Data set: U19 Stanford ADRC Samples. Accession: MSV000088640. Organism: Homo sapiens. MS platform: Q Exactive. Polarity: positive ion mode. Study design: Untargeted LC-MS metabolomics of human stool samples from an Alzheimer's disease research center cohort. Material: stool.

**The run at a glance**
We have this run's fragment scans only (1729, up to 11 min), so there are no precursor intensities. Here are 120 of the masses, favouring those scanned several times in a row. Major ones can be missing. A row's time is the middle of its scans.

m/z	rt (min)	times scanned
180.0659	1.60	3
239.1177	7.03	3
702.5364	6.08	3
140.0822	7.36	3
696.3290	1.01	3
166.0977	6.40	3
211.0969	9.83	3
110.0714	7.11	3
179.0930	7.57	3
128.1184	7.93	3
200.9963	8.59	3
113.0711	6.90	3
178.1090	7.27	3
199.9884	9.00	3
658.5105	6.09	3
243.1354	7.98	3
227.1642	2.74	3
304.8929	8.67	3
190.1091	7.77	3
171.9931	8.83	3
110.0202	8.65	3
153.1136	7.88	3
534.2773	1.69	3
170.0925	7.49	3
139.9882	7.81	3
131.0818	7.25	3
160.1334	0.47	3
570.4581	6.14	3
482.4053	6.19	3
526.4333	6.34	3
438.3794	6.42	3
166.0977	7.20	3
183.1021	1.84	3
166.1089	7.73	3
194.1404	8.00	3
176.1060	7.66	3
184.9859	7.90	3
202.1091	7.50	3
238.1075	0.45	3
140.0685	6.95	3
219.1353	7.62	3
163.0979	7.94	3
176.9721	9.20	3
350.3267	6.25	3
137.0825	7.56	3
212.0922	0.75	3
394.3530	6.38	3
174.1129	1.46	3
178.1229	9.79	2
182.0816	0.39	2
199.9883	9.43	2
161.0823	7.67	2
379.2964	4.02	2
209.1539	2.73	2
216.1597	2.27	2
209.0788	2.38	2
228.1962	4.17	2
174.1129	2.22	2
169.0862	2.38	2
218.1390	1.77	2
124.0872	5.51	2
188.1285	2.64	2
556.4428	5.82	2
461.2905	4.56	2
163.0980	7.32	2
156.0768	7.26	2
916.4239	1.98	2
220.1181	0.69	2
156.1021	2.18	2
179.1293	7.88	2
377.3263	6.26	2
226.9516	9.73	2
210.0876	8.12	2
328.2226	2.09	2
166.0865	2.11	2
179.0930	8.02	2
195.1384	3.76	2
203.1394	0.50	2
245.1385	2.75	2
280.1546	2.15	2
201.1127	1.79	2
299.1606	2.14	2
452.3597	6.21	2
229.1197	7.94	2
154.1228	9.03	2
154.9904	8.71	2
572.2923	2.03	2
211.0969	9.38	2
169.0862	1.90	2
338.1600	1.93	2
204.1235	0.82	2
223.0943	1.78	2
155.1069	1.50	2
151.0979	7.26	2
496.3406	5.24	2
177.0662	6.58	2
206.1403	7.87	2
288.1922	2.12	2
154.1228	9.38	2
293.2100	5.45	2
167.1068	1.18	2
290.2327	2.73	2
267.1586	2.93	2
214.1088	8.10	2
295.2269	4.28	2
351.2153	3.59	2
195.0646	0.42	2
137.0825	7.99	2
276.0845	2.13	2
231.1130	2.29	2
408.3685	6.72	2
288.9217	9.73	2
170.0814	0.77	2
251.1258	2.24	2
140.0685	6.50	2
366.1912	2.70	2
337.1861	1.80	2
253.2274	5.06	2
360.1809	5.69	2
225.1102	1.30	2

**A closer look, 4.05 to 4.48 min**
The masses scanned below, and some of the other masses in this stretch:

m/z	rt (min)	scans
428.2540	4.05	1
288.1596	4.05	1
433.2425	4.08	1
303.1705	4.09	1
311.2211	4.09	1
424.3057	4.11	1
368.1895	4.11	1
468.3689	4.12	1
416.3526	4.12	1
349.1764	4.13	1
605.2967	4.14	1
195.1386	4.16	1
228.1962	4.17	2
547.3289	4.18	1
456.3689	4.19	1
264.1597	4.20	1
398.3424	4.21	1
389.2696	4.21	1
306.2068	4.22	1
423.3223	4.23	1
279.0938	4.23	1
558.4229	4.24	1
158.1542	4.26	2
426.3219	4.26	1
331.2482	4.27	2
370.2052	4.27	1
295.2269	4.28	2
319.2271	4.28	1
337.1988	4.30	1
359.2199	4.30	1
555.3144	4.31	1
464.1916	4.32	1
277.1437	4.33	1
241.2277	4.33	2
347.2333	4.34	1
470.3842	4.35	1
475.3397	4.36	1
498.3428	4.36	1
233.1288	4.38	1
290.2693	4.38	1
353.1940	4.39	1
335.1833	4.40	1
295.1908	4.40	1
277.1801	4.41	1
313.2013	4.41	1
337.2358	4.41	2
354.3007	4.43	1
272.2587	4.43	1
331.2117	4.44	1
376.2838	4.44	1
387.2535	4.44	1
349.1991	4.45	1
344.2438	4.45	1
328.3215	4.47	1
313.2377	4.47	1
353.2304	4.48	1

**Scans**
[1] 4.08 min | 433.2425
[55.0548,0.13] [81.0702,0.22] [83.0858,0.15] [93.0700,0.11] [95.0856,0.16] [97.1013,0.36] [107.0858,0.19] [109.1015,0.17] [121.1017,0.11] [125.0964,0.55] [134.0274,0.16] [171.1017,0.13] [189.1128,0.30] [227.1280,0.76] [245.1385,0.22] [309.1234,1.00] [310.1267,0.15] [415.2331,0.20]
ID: Ion formula C21H37O9+; adduct and structure open.
Annotated peaks:
  415.2331 C21H35O8+ loss of H2O
  245.1385 C12H21O5+ loss of C9H16O4
  227.1280 C12H19O4+
  189.1128 C9H17O4+
  171.1017 C9H15O3+
  125.0964 C8H13O+
  121.1017 C9H13+
  109.1015 C8H13+
  107.0858 C8H11+
  97.1013 C7H13+
  95.0856 C7H11+
  93.0700 C7H9+
  83.0858 C6H11+
  81.0702 C6H9+
  55.0548 C4H7+

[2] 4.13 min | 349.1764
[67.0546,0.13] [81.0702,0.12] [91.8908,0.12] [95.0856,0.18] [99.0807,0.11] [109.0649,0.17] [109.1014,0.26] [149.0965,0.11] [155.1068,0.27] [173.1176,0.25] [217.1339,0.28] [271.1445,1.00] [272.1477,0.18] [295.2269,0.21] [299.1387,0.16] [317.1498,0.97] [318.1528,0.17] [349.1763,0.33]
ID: Candidate ion formulas, none certain: C18H25N2O5+, score 0.54. The first would be C18H24N2O5 as [M+H]+. Under C18H25N2O5+: assigned product ions: 317.1498 C17H21N2O4+, 299.1387 C17H19N2O3+, 271.1445 C16H19N2O2+, 217.1339 C13H17N2O+, 173.1176 C9H17O3+, 155.1068 C9H15O2+, 149.0965 C10H13O+, 109.1014 C8H13+, 109.0649 C7H9O+, 99.0807 C6H11O+, 95.0856 C7H11+, 81.0702 C6H9+, 67.0546 C5H7+. Precursor loses CH4O to 317.1498, C5H8O4 to 217.1339.

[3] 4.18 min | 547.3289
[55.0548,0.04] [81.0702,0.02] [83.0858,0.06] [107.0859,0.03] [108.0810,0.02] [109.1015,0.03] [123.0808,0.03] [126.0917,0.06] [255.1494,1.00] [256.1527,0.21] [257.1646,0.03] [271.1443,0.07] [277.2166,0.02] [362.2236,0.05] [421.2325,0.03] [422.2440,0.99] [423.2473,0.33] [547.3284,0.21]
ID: C32H43N4O4+; most likely C32H42N4O4 as [M+H]+. No structure assigned. Likely class: Tetrapyrroles and derivatives.
Annotated peaks:
  547.3284 C32H43N4O4+ precursor
  422.2440 C25H32N3O3+ loss of C7H11NO
  362.2236 C23H28N3O+ loss of C9H15NO3
  271.1443 C16H19N2O2+
  255.1494 C16H19N2O+
  126.0917 C7H12NO+
  83.0858 C6H11+

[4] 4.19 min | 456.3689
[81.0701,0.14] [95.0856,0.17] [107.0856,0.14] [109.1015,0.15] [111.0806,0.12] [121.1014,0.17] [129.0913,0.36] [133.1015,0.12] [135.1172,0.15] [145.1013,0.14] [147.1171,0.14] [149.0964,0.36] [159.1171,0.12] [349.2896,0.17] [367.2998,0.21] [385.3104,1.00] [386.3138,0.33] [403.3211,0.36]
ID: Tentatively CC(O)C(O)CCC(C)C1CCC2C3C(O)CC4CC(O)CCC4(C)C3CC(O)C12C or a related isomer (C26H46O5, [M+NH4]+). Likely class: Steroids and steroid derivatives.
Annotated peaks:
  403.3211 C26H43O3+ loss of 2 H2O + NH3
  385.3104 C26H41O2+
  367.2998 C26H39O+
  159.1171 C12H15+
  149.0964 C10H13O+
  147.1171 C11H15+
  145.1013 C11H13+
  135.1172 C10H15+
  133.1015 C10H13+
  129.0913 C7H13O2+
  121.1014 C9H13+
  111.0806 C7H11O+
  109.1015 C8H13+
  107.0856 C8H11+
  95.0856 C7H11+
  81.0701 C6H9+
Possible structures for C26H46O5 [M+NH4]+ (probability):
  CC(O)C(O)CCC(C)C1CCC2C3C(O)CC4CC(O)CCC4(C)C3CC(O)C12C: 0.22
  CC(CCC(O)CCO)C1CCC2C3C(O)CC4CC(O)CCC4(C)C3CC(O)C12C: 0.13
  other: 0.65

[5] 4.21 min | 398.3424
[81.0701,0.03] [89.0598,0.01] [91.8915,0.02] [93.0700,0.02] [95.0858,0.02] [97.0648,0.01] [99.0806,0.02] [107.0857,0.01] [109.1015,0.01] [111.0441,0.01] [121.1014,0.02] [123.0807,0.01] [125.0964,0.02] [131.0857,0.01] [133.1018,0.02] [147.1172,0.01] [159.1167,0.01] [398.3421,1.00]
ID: Ion formula probably C27H44NO+.
Annotated peaks:
  398.3421 C27H44NO+ precursor
  159.1167 C12H15+
  147.1172 C11H15+
  133.1018 C10H13+
  131.0857 C10H11+
  125.0964 C8H13O+
  123.0807 C8H11O+
  121.1014 C9H13+
  109.1015 C8H13+
  107.0857 C8H11+
  99.0806 C6H11O+
  97.0648 C6H9O+
  95.0858 C7H11+
  93.0700 C7H9+
  81.0701 C6H9+

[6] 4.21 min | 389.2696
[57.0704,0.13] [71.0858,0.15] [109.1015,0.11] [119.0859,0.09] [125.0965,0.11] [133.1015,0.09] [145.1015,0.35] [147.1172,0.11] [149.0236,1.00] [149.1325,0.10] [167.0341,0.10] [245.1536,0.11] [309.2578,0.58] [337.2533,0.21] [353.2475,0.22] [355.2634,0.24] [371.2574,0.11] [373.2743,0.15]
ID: Ion formula C24H37O4+; adduct and structure open. A better scan would help confirm this.
Annotated peaks:
  371.2574 C24H35O3+ loss of H2O
  353.2475 C24H33O2+ loss of 2 H2O
  309.2578 C23H33+ loss of CH4O4
  245.1536 C16H21O2+ loss of C8H16O2
  167.0341 C8H7O4+
  149.1325 C11H17+
  149.0236 C8H5O3+
  147.1172 C11H15+
  145.1015 C11H13+
  133.1015 C10H13+
  125.0965 C8H13O+
  119.0859 C9H11+
  109.1015 C8H13+
  71.0858 C5H11+
  57.0704 C4H9+

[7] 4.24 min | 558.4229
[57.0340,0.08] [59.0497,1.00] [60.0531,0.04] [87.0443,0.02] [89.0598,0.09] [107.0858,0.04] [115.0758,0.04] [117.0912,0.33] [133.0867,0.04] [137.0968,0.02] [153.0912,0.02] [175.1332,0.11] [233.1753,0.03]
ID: [M+NH4]+ of C27H56O10, probably PPG (9), CC(O)COC(C)COC(C)COC(C)COC(C)COC(C)COC(C)COC(C)COC(C)CO. Likely class: Organooxygen compounds.
Annotated peaks:
  175.1332 C9H19O3+
  117.0912 C6H13O2+
  107.0858 C8H11+
  89.0598 C4H9O2+ (piece *COC(C)CO)
  59.0497 C3H7O+
  57.0340 C3H5O+
Possible structures for C27H56O10 [M+NH4]+ (probability):
  PPG (9), CC(O)COC(C)COC(C)COC(C)COC(C)COC(C)COC(C)COC(C)COC(C)CO: 0.88
  other: 0.12

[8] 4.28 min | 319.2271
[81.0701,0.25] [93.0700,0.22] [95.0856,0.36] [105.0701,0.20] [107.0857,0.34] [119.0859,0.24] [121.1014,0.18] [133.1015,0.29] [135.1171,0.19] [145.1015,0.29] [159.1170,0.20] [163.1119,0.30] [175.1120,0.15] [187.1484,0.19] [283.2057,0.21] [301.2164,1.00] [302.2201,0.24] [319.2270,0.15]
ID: Ion formula C20H31O3+; adduct and structure open.
Annotated peaks:
  319.2270 C20H31O3+ precursor
  301.2164 C20H29O2+ loss of H2O
  283.2057 C20H27O+ loss of 2 H2O
  187.1484 C14H19+ loss of C6H12O3
  175.1120 C12H15O+ loss of C8H16O2
  163.1119 C11H15O+ loss of C9H16O2
  159.1170 C12H15+ loss of C8H16O3
  145.1015 C11H13+ loss of C9H18O3
  135.1171 C10H15+ loss of C10H16O3
  133.1015 C10H13+ loss of C10H18O3
  121.1014 C9H13+ loss of C11H18O3
  119.0859 C9H11+
  107.0857 C8H11+
  105.0701 C8H9+
  95.0856 C7H11+
  93.0700 C7H9+
  81.0701 C6H9+

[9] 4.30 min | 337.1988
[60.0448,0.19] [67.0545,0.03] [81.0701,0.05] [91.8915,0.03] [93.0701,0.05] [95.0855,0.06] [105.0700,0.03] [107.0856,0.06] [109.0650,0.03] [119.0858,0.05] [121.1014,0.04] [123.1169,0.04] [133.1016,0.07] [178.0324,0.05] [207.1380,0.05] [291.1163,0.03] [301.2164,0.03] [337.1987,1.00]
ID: C17H30NaO5+; most likely C17H30O5 as [M+Na]+. No structure assigned. Another ion of the same compound would help confirm this.
Annotated peaks:
  337.1987 C17H30NaO5+ precursor
  207.1380 C13H19O2+
  133.1016 C10H13+
  123.1169 C9H15+
  121.1014 C9H13+
  119.0858 C9H11+
  109.0650 C7H9O+
  107.0856 C8H11+
  105.0700 C8H9+
  95.0855 C7H11+
  93.0701 C7H9+
  81.0701 C6H9+
  67.0545 C5H7+

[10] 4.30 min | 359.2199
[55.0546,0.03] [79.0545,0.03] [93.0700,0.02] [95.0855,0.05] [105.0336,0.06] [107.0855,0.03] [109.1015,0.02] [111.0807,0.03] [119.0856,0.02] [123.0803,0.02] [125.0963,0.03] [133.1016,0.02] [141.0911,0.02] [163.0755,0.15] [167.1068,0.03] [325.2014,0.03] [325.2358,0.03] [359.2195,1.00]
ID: Ion formula probably C20H32NaO4+.
Annotated peaks:
  359.2195 C20H32NaO4+ precursor
  167.1068 C10H15O2+ loss of C10H17NaO2
  163.0755 C10H11O2+ loss of C10H21NaO2
  141.0911 C8H13O2+
  133.1016 C10H13+
  125.0963 C8H13O+
  123.0803 C8H11O+
  119.0856 C9H11+
  111.0807 C7H11O+
  109.1015 C8H13+
  107.0855 C8H11+
  105.0336 C7H5O+
  95.0855 C7H11+
  93.0700 C7H9+
  79.0545 C6H7+
  55.0546 C4H7+

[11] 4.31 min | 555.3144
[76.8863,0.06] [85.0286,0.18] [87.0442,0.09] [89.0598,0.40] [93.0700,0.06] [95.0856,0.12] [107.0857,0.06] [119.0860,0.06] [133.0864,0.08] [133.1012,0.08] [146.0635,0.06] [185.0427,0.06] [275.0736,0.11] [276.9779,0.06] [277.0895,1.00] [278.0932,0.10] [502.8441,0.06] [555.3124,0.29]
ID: Candidate ion formulas, none certain: C27H48NaO10+, score 0.20; C33H47O5S+, score 0.10. Small ions: 133.1012 C10H13+, 133.0864 C6H13O3+, 119.0860 C9H11+, 107.0857 C8H11+, 95.0856 C7H11+, 93.0700 C7H9+, 89.0598 C4H9O2+, 87.0442 C4H7O2+, 85.0286 C4H5O2+.

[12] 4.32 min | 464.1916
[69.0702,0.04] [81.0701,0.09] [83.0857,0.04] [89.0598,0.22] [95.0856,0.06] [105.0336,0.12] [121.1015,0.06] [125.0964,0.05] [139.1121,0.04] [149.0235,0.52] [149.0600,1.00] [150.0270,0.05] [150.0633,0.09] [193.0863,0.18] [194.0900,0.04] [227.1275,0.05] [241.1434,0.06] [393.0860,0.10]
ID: C23H30NO9+; most likely C23H26O9 as [M+NH4]+. No structure assigned.
Annotated peaks:
  241.1434 C13H21O4+
  227.1275 C12H19O4+
  193.0863 C11H13O3+
  149.0600 C9H9O2+
  149.0235 C8H5O3+
  139.1121 C9H15O+
  125.0964 C8H13O+
  121.1015 C9H13+
  105.0336 C7H5O+
  95.0856 C7H11+
  89.0598 C4H9O2+
  83.0857 C6H11+
  81.0701 C6H9+
  69.0702 C5H9+
Possible structures for C23H26O9 [M+NH4]+ (probability):
  O=C(OCCOCCOC(=O)c1ccccc1C(=O)OCCOCCO)c1ccccc1 (in silico): 0.23
  other: 0.77

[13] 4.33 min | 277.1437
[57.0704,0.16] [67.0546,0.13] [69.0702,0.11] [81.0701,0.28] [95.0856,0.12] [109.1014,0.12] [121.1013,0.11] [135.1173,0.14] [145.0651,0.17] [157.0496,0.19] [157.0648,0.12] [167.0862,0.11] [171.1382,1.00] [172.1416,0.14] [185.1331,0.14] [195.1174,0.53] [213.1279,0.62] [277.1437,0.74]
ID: Ion formula C16H21O4+; adduct and structure open.
Annotated peaks:
  277.1437 C16H21O4+ precursor
  213.1279 C15H17O+ loss of CH2O2 + H2O
  195.1174 C15H15+
  185.1331 C14H17+ loss of C2H4O4
  167.0862 C13H11+
  157.0648 C11H9O+ loss of C5H12O3
  157.0496 C7H9O4+ loss of C9H12
  145.0651 C10H9O+ loss of C6H12O3
  135.1173 C10H15+ loss of C6H6O4
  121.1013 C9H13+ loss of C7H8O4
  109.1014 C8H13+ loss of C8H8O4
  95.0856 C7H11+ loss of C9H10O4
  81.0701 C6H9+ loss of C10H12O4
  69.0702 C5H9+
  67.0546 C5H7+
  57.0704 C4H9+

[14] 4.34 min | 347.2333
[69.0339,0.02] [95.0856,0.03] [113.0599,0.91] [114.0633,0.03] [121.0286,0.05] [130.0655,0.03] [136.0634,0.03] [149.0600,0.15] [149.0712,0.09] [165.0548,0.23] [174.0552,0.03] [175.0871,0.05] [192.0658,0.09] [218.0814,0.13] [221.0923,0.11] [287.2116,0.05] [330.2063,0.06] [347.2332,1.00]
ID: Ion formula C20H31N2O3+; adduct and structure open.
Annotated peaks:
  347.2332 C20H31N2O3+ precursor
  330.2063 C20H28NO3+ loss of NH3
  287.2116 C18H27N2O+ loss of C2H4O2
  221.0923 C11H13N2O3+ loss of C9H18
  218.0814 C12H12NO3+ loss of C8H19N
  192.0658 C10H10NO3+ loss of C10H21N
  175.0871 C10H11N2O+ loss of C10H20O2
  165.0548 C9H9O3+ loss of C11H22N2
  149.0712 C8H9N2O+ loss of C12H22O2
  149.0600 C9H9O2+ loss of C11H22N2O
  121.0286 C7H5O2+
  113.0599 C6H9O2+

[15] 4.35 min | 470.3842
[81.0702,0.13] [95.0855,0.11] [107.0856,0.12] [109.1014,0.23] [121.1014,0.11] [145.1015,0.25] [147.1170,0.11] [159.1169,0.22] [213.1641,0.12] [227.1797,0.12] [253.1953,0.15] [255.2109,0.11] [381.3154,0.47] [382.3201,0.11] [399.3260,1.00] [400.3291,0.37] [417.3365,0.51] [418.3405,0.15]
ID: C27H52NO5+; most likely C27H48O5 as [M+NH4]+. No structure assigned.
Annotated peaks:
  417.3365 C27H45O3+ loss of 2 H2O + NH3
  399.3260 C27H43O2+
  381.3154 C27H41O+
  255.2109 C19H27+
  253.1953 C19H25+
  227.1797 C17H23+
  213.1641 C16H21+
  159.1169 C12H15+
  147.1170 C11H15+
  145.1015 C11H13+
  121.1014 C9H13+
  109.1014 C8H13+
  107.0856 C8H11+
  95.0855 C7H11+
  81.0702 C6H9+
Possible structures for C27H48O5 [M+NH4]+ (probability):
  5beta-Bufol, CC(CCCC(C)(O)CO)C1CCC2C3C(O)CC4CC(O)CCC4(C)C3CC(O)C12C: 0.14
  5b-Cholestane-3a,7a,12a,24,25-pentol, CC(CCC(O)C(C)(C)O)C1CCC2C3C(O)CC4CC(O)CCC4(C)C3CC(O)C12C: 0.08
  5b-Cholestane-3a,7a,12a,23R,25-pentol, CC(CC(O)CC(C)(C)O)C1CCC2C3C(O)CC4CC(O)CCC4(C)C3CC(O)C12C: 0.05
  5beta-cholestane-3alpha,7alpha,12alpha,24,26-pentol, CC(CO)C(O)CCC(C)C1CCC2C3C(O)CC4CC(O)CCC4(C)C3CC(O)C12C: 0.04
  other: 0.69

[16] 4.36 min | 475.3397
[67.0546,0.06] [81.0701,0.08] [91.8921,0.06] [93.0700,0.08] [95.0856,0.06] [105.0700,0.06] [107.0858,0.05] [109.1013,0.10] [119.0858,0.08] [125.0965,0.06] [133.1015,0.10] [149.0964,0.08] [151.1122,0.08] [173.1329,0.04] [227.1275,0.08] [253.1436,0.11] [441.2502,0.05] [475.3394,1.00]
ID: Comes out with scan 15, and together they fit one molecule, C27H48O5, as [M+NH4]+ there and [M+Na]+ here. That would make the ion C27H48NaO5+.
Annotated peaks:
  475.3394 C27H48NaO5+ precursor
  253.1436 C14H21O4+
  227.1275 C12H19O4+
  173.1329 C13H17+
  151.1122 C10H15O+
  149.0964 C10H13O+
  133.1015 C10H13+
  125.0965 C8H13O+
  119.0858 C9H11+
  109.1013 C8H13+
  107.0858 C8H11+
  105.0700 C8H9+
  95.0856 C7H11+
  93.0700 C7H9+
  81.0701 C6H9+
  67.0546 C5H7+

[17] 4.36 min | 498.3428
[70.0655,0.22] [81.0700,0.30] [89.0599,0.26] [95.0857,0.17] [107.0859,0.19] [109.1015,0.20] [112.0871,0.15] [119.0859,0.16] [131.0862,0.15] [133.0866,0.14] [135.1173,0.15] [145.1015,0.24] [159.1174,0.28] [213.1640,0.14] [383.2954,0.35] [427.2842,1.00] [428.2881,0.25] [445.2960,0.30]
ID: Ion formula C27H48NO7+; adduct and structure open. Likely class: Steroids and steroid derivatives.
Annotated peaks:
  445.2960 C27H41O5+ loss of 2 H2O + NH3
  427.2842 C27H39O4+
  383.2954 C26H39O2+
  213.1640 C16H21+
  159.1174 C12H15+
  145.1015 C11H13+
  135.1173 C10H15+
  131.0862 C10H11+
  119.0859 C9H11+
  109.1015 C8H13+
  107.0859 C8H11+
  95.0857 C7H11+
  81.0700 C6H9+

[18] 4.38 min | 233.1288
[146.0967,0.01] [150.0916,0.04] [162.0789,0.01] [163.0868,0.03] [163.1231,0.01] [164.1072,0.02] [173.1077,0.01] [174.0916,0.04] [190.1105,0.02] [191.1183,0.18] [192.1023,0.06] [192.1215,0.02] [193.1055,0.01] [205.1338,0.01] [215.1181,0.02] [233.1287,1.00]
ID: Ion formula C13H17N2O2+; adduct and structure open.
Annotated peaks:
  233.1287 C13H17N2O2+ precursor
  215.1181 C13H15N2O+ loss of H2O
  192.1023 C11H14NO2+ loss of C2H3N
  191.1183 C11H15N2O+ loss of C2H2O
  190.1105 C11H14N2O+•
  174.0916 C11H12NO+ loss of C2H5NO
  173.1077 C11H13N2+ loss of C2H4O2
  164.1072 C10H14NO+ loss of C3H3NO
  163.1231 C10H15N2+ loss of C3H2O2
  163.0868 C9H11N2O+ loss of C4H6O
  150.0916 C9H12NO+ loss of C4H5NO
  146.0967 C10H12N+ loss of C3H5NO2

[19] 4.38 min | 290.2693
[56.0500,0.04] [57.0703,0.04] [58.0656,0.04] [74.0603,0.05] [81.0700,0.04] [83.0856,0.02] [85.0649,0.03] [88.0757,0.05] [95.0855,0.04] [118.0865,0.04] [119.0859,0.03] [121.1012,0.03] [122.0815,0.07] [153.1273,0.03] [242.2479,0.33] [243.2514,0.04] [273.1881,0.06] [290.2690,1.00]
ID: Ion formula probably C16H36NO3+.
Annotated peaks:
  290.2690 C16H36NO3+ precursor
  242.2479 C15H32NO+ loss of CH4O2
  153.1273 C10H17O+
  122.0815 C4H12NO3+ loss of C12H24
  121.1012 C9H13+
  119.0859 C9H11+
  118.0865 C5H12NO2+ loss of C11H24O
  95.0855 C7H11+
  88.0757 C4H10NO+
  85.0649 C5H9O+
  83.0856 C6H11+
  81.0700 C6H9+
  74.0603 C3H8NO+
  58.0656 C3H8N+
  57.0703 C4H9+
  56.0500 C3H6N+

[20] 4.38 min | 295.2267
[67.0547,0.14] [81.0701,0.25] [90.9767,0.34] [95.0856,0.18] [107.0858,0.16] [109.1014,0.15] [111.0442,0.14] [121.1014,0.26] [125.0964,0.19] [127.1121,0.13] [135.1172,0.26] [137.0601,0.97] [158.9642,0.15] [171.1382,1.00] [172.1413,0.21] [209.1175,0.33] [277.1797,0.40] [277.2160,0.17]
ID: Ion formula C18H31O3+; adduct and structure open.
Annotated peaks:
  277.2160 C18H29O2+ loss of H2O
  209.1175 C12H17O3+ loss of C6H14
  171.1382 C10H19O2+ loss of C8H12O
  137.0601 C8H9O2+ loss of C10H22O
  135.1172 C10H15+ loss of C8H16O3
  127.1121 C8H15O+ loss of C10H16O2
  125.0964 C8H13O+ loss of C10H18O2
  121.1014 C9H13+ loss of C9H18O3
  111.0442 C6H7O2+ loss of C12H24O
  109.1014 C8H13+ loss of C10H18O3
  107.0858 C8H11+ loss of C10H20O3
  95.0856 C7H11+
  81.0701 C6H9+
  67.0547 C5H7+

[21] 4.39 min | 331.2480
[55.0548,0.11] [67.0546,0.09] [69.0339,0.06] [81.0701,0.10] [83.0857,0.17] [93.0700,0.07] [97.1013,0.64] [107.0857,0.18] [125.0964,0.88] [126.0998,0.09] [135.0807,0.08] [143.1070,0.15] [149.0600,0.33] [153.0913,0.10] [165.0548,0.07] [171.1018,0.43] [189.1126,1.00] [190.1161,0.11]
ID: C18H35O5+; most likely C18H34O5 as [M+H]+. No structure assigned.
Annotated peaks:
  189.1126 C9H17O4+ loss of C9H18O
  171.1018 C9H15O3+ loss of C9H20O2
  153.0913 C9H13O2+
  149.0600 C9H9O2+
  143.1070 C8H15O2+ loss of C10H20O3
  135.0807 C9H11O+
  125.0964 C8H13O+
  107.0857 C8H11+
  97.1013 C7H13+
  93.0700 C7H9+
  83.0857 C6H11+
  81.0701 C6H9+
  69.0339 C4H5O+
  67.0546 C5H7+
  55.0548 C4H7+

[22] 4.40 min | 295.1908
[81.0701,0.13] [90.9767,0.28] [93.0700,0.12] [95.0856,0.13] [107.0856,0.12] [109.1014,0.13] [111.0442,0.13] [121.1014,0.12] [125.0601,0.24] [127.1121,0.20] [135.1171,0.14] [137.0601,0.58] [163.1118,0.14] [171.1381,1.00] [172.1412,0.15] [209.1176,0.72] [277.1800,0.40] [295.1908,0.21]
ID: Ion formula C17H27O4+; adduct and structure open.
Annotated peaks:
  295.1908 C17H27O4+ precursor
  277.1800 C17H25O3+ loss of H2O
  209.1176 C12H17O3+ loss of C5H10O
  171.1381 C10H19O2+ loss of C7H8O2
  163.1118 C11H15O+ loss of C6H12O3
  137.0601 C8H9O2+ loss of C9H18O2
  135.1171 C10H15+ loss of C7H12O4
  127.1121 C8H15O+ loss of C9H12O3
  125.0601 C7H9O2+ loss of C10H18O2
  121.1014 C9H13+ loss of C8H14O4
  111.0442 C6H7O2+ loss of C11H20O2
  109.1014 C8H13+ loss of C9H14O4
  107.0856 C8H11+ loss of C9H16O4
  95.0856 C7H11+
  93.0700 C7H9+
  81.0701 C6H9+

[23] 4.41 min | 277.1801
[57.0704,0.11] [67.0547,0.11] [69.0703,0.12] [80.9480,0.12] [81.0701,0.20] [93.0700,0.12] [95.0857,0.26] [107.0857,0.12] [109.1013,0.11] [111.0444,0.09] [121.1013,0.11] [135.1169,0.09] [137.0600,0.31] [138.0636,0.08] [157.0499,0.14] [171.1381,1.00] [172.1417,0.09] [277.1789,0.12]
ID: Ion formula C17H25O3+; adduct and structure open.
Annotated peaks:
  277.1789 C17H25O3+ precursor
  171.1381 C10H19O2+ loss of C7H6O
  137.0600 C8H9O2+ loss of C9H16O
  135.1169 C10H15+ loss of C7H10O3
  121.1013 C9H13+ loss of C8H12O3
  111.0444 C6H7O2+ loss of C11H18O
  109.1013 C8H13+ loss of C9H12O3
  107.0857 C8H11+ loss of C9H14O3
  95.0857 C7H11+ loss of C10H14O3
  93.0700 C7H9+ loss of C10H16O3
  81.0701 C6H9+ loss of C11H16O3
  69.0703 C5H9+
  67.0547 C5H7+
  57.0704 C4H9+
Possible structures for C17H24O3 [M+H]+ (probability):
  shogaol, CCCCCC=CC(=O)CCc1ccc(O)c(OC)c1: 0.17
  other: 0.83

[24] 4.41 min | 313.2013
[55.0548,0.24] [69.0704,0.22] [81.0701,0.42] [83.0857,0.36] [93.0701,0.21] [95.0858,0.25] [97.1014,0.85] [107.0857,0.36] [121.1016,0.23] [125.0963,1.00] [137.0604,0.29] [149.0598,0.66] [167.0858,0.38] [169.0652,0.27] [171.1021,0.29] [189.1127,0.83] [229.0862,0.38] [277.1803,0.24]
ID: Ion formula probably C17H29O5+.
Annotated peaks:
  277.1803 C17H25O3+ loss of 2 H2O
  189.1127 C9H17O4+ loss of C8H12O
  171.1021 C9H15O3+ loss of C8H14O2
  169.0652 C12H9O+
  167.0858 C13H11+
  149.0598 C9H9O2+
  137.0604 C8H9O2+ loss of C9H20O3
  125.0963 C8H13O+ loss of C9H16O4
  121.1016 C9H13+ loss of C8H16O5
  107.0857 C8H11+
  97.1014 C7H13+
  95.0858 C7H11+
  93.0701 C7H9+
  83.0857 C6H11+
  81.0701 C6H9+
  69.0704 C5H9+
  55.0548 C4H7+

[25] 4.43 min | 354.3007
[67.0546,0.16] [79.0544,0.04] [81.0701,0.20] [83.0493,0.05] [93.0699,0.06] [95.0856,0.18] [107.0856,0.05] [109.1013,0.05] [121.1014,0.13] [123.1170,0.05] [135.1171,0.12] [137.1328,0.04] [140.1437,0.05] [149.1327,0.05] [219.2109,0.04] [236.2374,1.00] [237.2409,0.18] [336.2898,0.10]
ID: C21H40NO3+; most likely C21H39NO3 as [M+H]+. No structure assigned.
Annotated peaks:
  336.2898 C21H38NO2+ loss of H2O
  236.2374 C16H30N+ loss of C5H10O3
  149.1327 C11H17+
  140.1437 C9H18N+
  137.1328 C10H17+
  135.1171 C10H15+
  123.1170 C9H15+
  121.1014 C9H13+
  109.1013 C8H13+
  107.0856 C8H11+
  95.0856 C7H11+
  93.0699 C7H9+
  83.0493 C5H7O+
  81.0701 C6H9+
  67.0546 C5H7+

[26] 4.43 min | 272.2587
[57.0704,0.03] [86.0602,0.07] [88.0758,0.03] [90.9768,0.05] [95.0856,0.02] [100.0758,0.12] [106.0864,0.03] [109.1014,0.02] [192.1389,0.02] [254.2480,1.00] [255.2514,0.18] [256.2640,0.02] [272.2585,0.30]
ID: C16H34NO2+; most likely C16H33NO2 as [M+H]+. No structure assigned.
Annotated peaks:
  272.2585 C16H34NO2+ precursor
  254.2480 C16H32NO+ loss of H2O
  100.0758 C5H10NO+ loss of C11H24O
  86.0602 C4H8NO+ loss of C12H26O
Possible structures for C16H33NO2 [M+H]+ (probability):
  CCCCCCCCCCCCN1CCOC(O)C1 (in silico): 0.11
  other: 0.89

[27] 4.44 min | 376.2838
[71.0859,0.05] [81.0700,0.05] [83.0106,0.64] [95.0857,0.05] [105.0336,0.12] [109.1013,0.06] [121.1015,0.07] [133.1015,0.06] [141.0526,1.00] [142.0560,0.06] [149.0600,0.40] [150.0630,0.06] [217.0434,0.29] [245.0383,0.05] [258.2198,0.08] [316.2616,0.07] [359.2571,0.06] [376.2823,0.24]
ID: Elutes with scan 25, and the two masses fit one molecule, C21H39NO3, as [M+H]+ there and [M+Na]+ here. So this ion is probably C21H39NNaO3+.
Annotated peaks:
  376.2823 C21H39NNaO3+ precursor
  359.2571 C21H36NaO3+ loss of NH3
  316.2616 C19H35NNaO+ loss of C2H4O2
  258.2198 C16H29NNa+ loss of C5H10O3
  149.0600 C9H9O2+
  141.0526 C5H10NaO3+
  133.1015 C10H13+
  121.1015 C9H13+
  109.1013 C8H13+
  105.0336 C7H5O+
  95.0857 C7H11+
  83.0106 C2H4NaO2+
  81.0700 C6H9+
  71.0859 C5H11+

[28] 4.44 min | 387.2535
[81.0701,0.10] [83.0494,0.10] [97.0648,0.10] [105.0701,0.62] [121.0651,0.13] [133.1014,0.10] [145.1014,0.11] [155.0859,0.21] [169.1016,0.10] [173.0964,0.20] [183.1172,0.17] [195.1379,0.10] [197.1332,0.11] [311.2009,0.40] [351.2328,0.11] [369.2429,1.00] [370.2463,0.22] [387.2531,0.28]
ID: Ion formula C24H35O4+; adduct and structure open. Likely class: Steroids and steroid derivatives.
Annotated peaks:
  387.2531 C24H35O4+ precursor
  369.2429 C24H33O3+ loss of H2O
  351.2328 C24H31O2+ loss of 2 H2O
  311.2009 C21H27O2+ loss of C3H8O2
  197.1332 C15H17+ loss of C9H18O4
  195.1379 C12H19O2+ loss of C12H16O2
  183.1172 C14H15+
  173.0964 C12H13O+
  169.1016 C13H13+
  155.0859 C12H11+
  145.1014 C11H13+
  133.1014 C10H13+
  121.0651 C8H9O+
  105.0701 C8H9+
  97.0648 C6H9O+
  83.0494 C5H7O+
  81.0701 C6H9+
Possible structures (probability):
  12alpha-hydroxy-3-oxochola-4,6-dien-24-oate, CC(CCC(=O)O)C1CCC2C3C=CC4=CC(=O)CCC4(C)C3CC(O)C12C as [M+H]+: 0.30
  7alpha,12alpha-dihydroxy-3-oxochol-4-en-24-oate, CC(CCC(=O)O)C1CCC2C3C(O)CC4=CC(=O)CCC4(C)C3CC(O)C12C as [M+H-H2O]+: 0.05
  other: 0.65

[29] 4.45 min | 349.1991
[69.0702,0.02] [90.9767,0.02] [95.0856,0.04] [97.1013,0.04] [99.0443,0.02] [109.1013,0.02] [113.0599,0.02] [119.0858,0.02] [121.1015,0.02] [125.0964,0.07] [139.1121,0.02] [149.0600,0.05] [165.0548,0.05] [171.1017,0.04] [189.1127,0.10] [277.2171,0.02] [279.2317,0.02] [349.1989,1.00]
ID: C18H30NaO5+; most likely C18H30O5 as [M+Na]+. No structure assigned. Another ion of the same compound would help confirm this.
Annotated peaks:
  349.1989 C18H30NaO5+ precursor
  189.1127 C9H17O4+ loss of C9H13NaO
  171.1017 C9H15O3+ loss of C9H15NaO2
  165.0548 C9H9O3+
  149.0600 C9H9O2+
  139.1121 C9H15O+
  125.0964 C8H13O+
  121.1015 C9H13+
  119.0858 C9H11+
  113.0599 C6H9O2+
  109.1013 C8H13+
  99.0443 C5H7O2+
  97.1013 C7H13+
  95.0856 C7H11+
  69.0702 C5H9+

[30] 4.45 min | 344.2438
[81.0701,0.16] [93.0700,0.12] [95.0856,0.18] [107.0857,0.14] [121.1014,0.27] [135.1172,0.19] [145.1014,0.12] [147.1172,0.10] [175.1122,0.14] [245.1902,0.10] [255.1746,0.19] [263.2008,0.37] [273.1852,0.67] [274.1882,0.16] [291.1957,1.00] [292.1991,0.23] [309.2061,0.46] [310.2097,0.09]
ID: Elutes with scan 29, and the two masses fit one molecule, C18H30O5, as [M+Na]+ there and [M+NH4]+ here. So this ion is probably C18H34NO5+.
Annotated peaks:
  309.2061 C18H29O4+ loss of H2O + NH3
  291.1957 C18H27O3+ loss of 2 H2O + NH3
  273.1852 C18H25O2+
  263.2008 C17H27O2+
  255.1746 C18H23O+
  245.1902 C17H25O+
  175.1122 C12H15O+
  147.1172 C11H15+
  145.1014 C11H13+
  135.1172 C10H15+
  121.1014 C9H13+
  107.0857 C8H11+
  95.0856 C7H11+
  93.0700 C7H9+
  81.0701 C6H9+

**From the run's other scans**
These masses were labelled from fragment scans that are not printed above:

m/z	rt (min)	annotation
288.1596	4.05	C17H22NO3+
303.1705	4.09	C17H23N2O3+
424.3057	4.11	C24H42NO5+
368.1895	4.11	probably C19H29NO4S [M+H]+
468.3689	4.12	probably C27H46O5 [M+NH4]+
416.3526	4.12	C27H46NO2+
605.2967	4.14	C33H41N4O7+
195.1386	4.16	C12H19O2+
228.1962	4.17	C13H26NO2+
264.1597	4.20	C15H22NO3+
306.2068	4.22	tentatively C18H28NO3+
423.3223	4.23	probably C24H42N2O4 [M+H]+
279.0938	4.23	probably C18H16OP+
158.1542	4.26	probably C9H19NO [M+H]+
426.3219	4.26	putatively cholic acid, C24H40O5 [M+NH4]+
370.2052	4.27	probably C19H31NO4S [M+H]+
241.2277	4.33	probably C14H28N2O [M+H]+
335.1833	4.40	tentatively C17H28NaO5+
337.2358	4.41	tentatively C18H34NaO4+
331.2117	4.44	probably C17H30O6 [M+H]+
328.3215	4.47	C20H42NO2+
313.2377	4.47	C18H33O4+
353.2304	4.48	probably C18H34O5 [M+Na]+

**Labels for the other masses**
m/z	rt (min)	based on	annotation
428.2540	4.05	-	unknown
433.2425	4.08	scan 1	C21H37O9+
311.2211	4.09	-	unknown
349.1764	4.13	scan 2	unknown
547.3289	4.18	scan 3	probably C32H42N4O4 [M+H]+
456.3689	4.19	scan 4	tentatively CC(O)C(O)CCC(C)C1CCC2C3C(O)CC4CC(O)CCC4(C)C3CC(O)C12C or an isomer, C26H46O5 [M+NH4]+
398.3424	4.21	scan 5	tentatively C27H44NO+
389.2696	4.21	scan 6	probably C24H37O4+
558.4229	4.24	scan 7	likely PPG (9), C27H56O10 [M+NH4]+, usually a lab contaminant
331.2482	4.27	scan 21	probably C18H34O5 [M+H]+
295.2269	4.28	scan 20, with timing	probably [M+H-2H2O]+ of the molecule that gives 331.2482 (C18H34O5)
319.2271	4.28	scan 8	C20H31O3+
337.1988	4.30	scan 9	probably C17H30O5 [M+Na]+
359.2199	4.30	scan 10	tentatively C20H32NaO4+
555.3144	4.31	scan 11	unknown
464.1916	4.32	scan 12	probably C23H26O9 [M+NH4]+
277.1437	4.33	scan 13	C16H21O4+
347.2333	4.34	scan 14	C20H31N2O3+
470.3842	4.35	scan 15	probably C27H48O5 [M+NH4]+
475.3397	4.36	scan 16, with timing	probably [M+Na]+ of the molecule that gives 470.3842 (C27H48O5)
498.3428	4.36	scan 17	C27H48NO7+
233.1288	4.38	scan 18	C13H17N2O2+
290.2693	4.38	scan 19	tentatively C16H36NO3+
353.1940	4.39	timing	probably [M+Na]+ of the molecule that gives 331.2117 (C17H30O6)
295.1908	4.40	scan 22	C17H27O4+
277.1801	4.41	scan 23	C17H25O3+
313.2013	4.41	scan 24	tentatively C17H29O5+
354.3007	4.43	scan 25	probably C21H39NO3 [M+H]+
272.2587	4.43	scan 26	probably C16H33NO2 [M+H]+
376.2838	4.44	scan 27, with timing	probably [M+Na]+ of the molecule that gives 354.3007 (C21H39NO3)
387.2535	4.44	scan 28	C24H35O4+
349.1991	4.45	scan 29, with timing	probably [M+Na]+ of the molecule that gives 344.2438 (C18H30O5)
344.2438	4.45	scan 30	probably C18H30O5 [M+NH4]+

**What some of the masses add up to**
- At 4.27 min, 2 masses probably come from one molecule, C18H34O5: 331.2482 [M+H]+ and 295.2269 [M+H-2H2O]+.
- At 4.35 min, 2 masses probably come from one molecule, C27H48O5: 470.3842 [M+NH4]+ and 475.3397 [M+Na]+.
- At 4.43 min, 2 masses probably come from one molecule, C21H39NO3: 354.3007 [M+H]+ and 376.2838 [M+Na]+.
- At 4.44 min, 2 masses probably come from one molecule, C17H30O6: 331.2117 [M+H]+ and 353.1940 [M+Na]+.
- At 4.45 min, 2 masses probably come from one molecule, C18H30O5: 344.2438 [M+NH4]+ and 349.1991 [M+Na]+.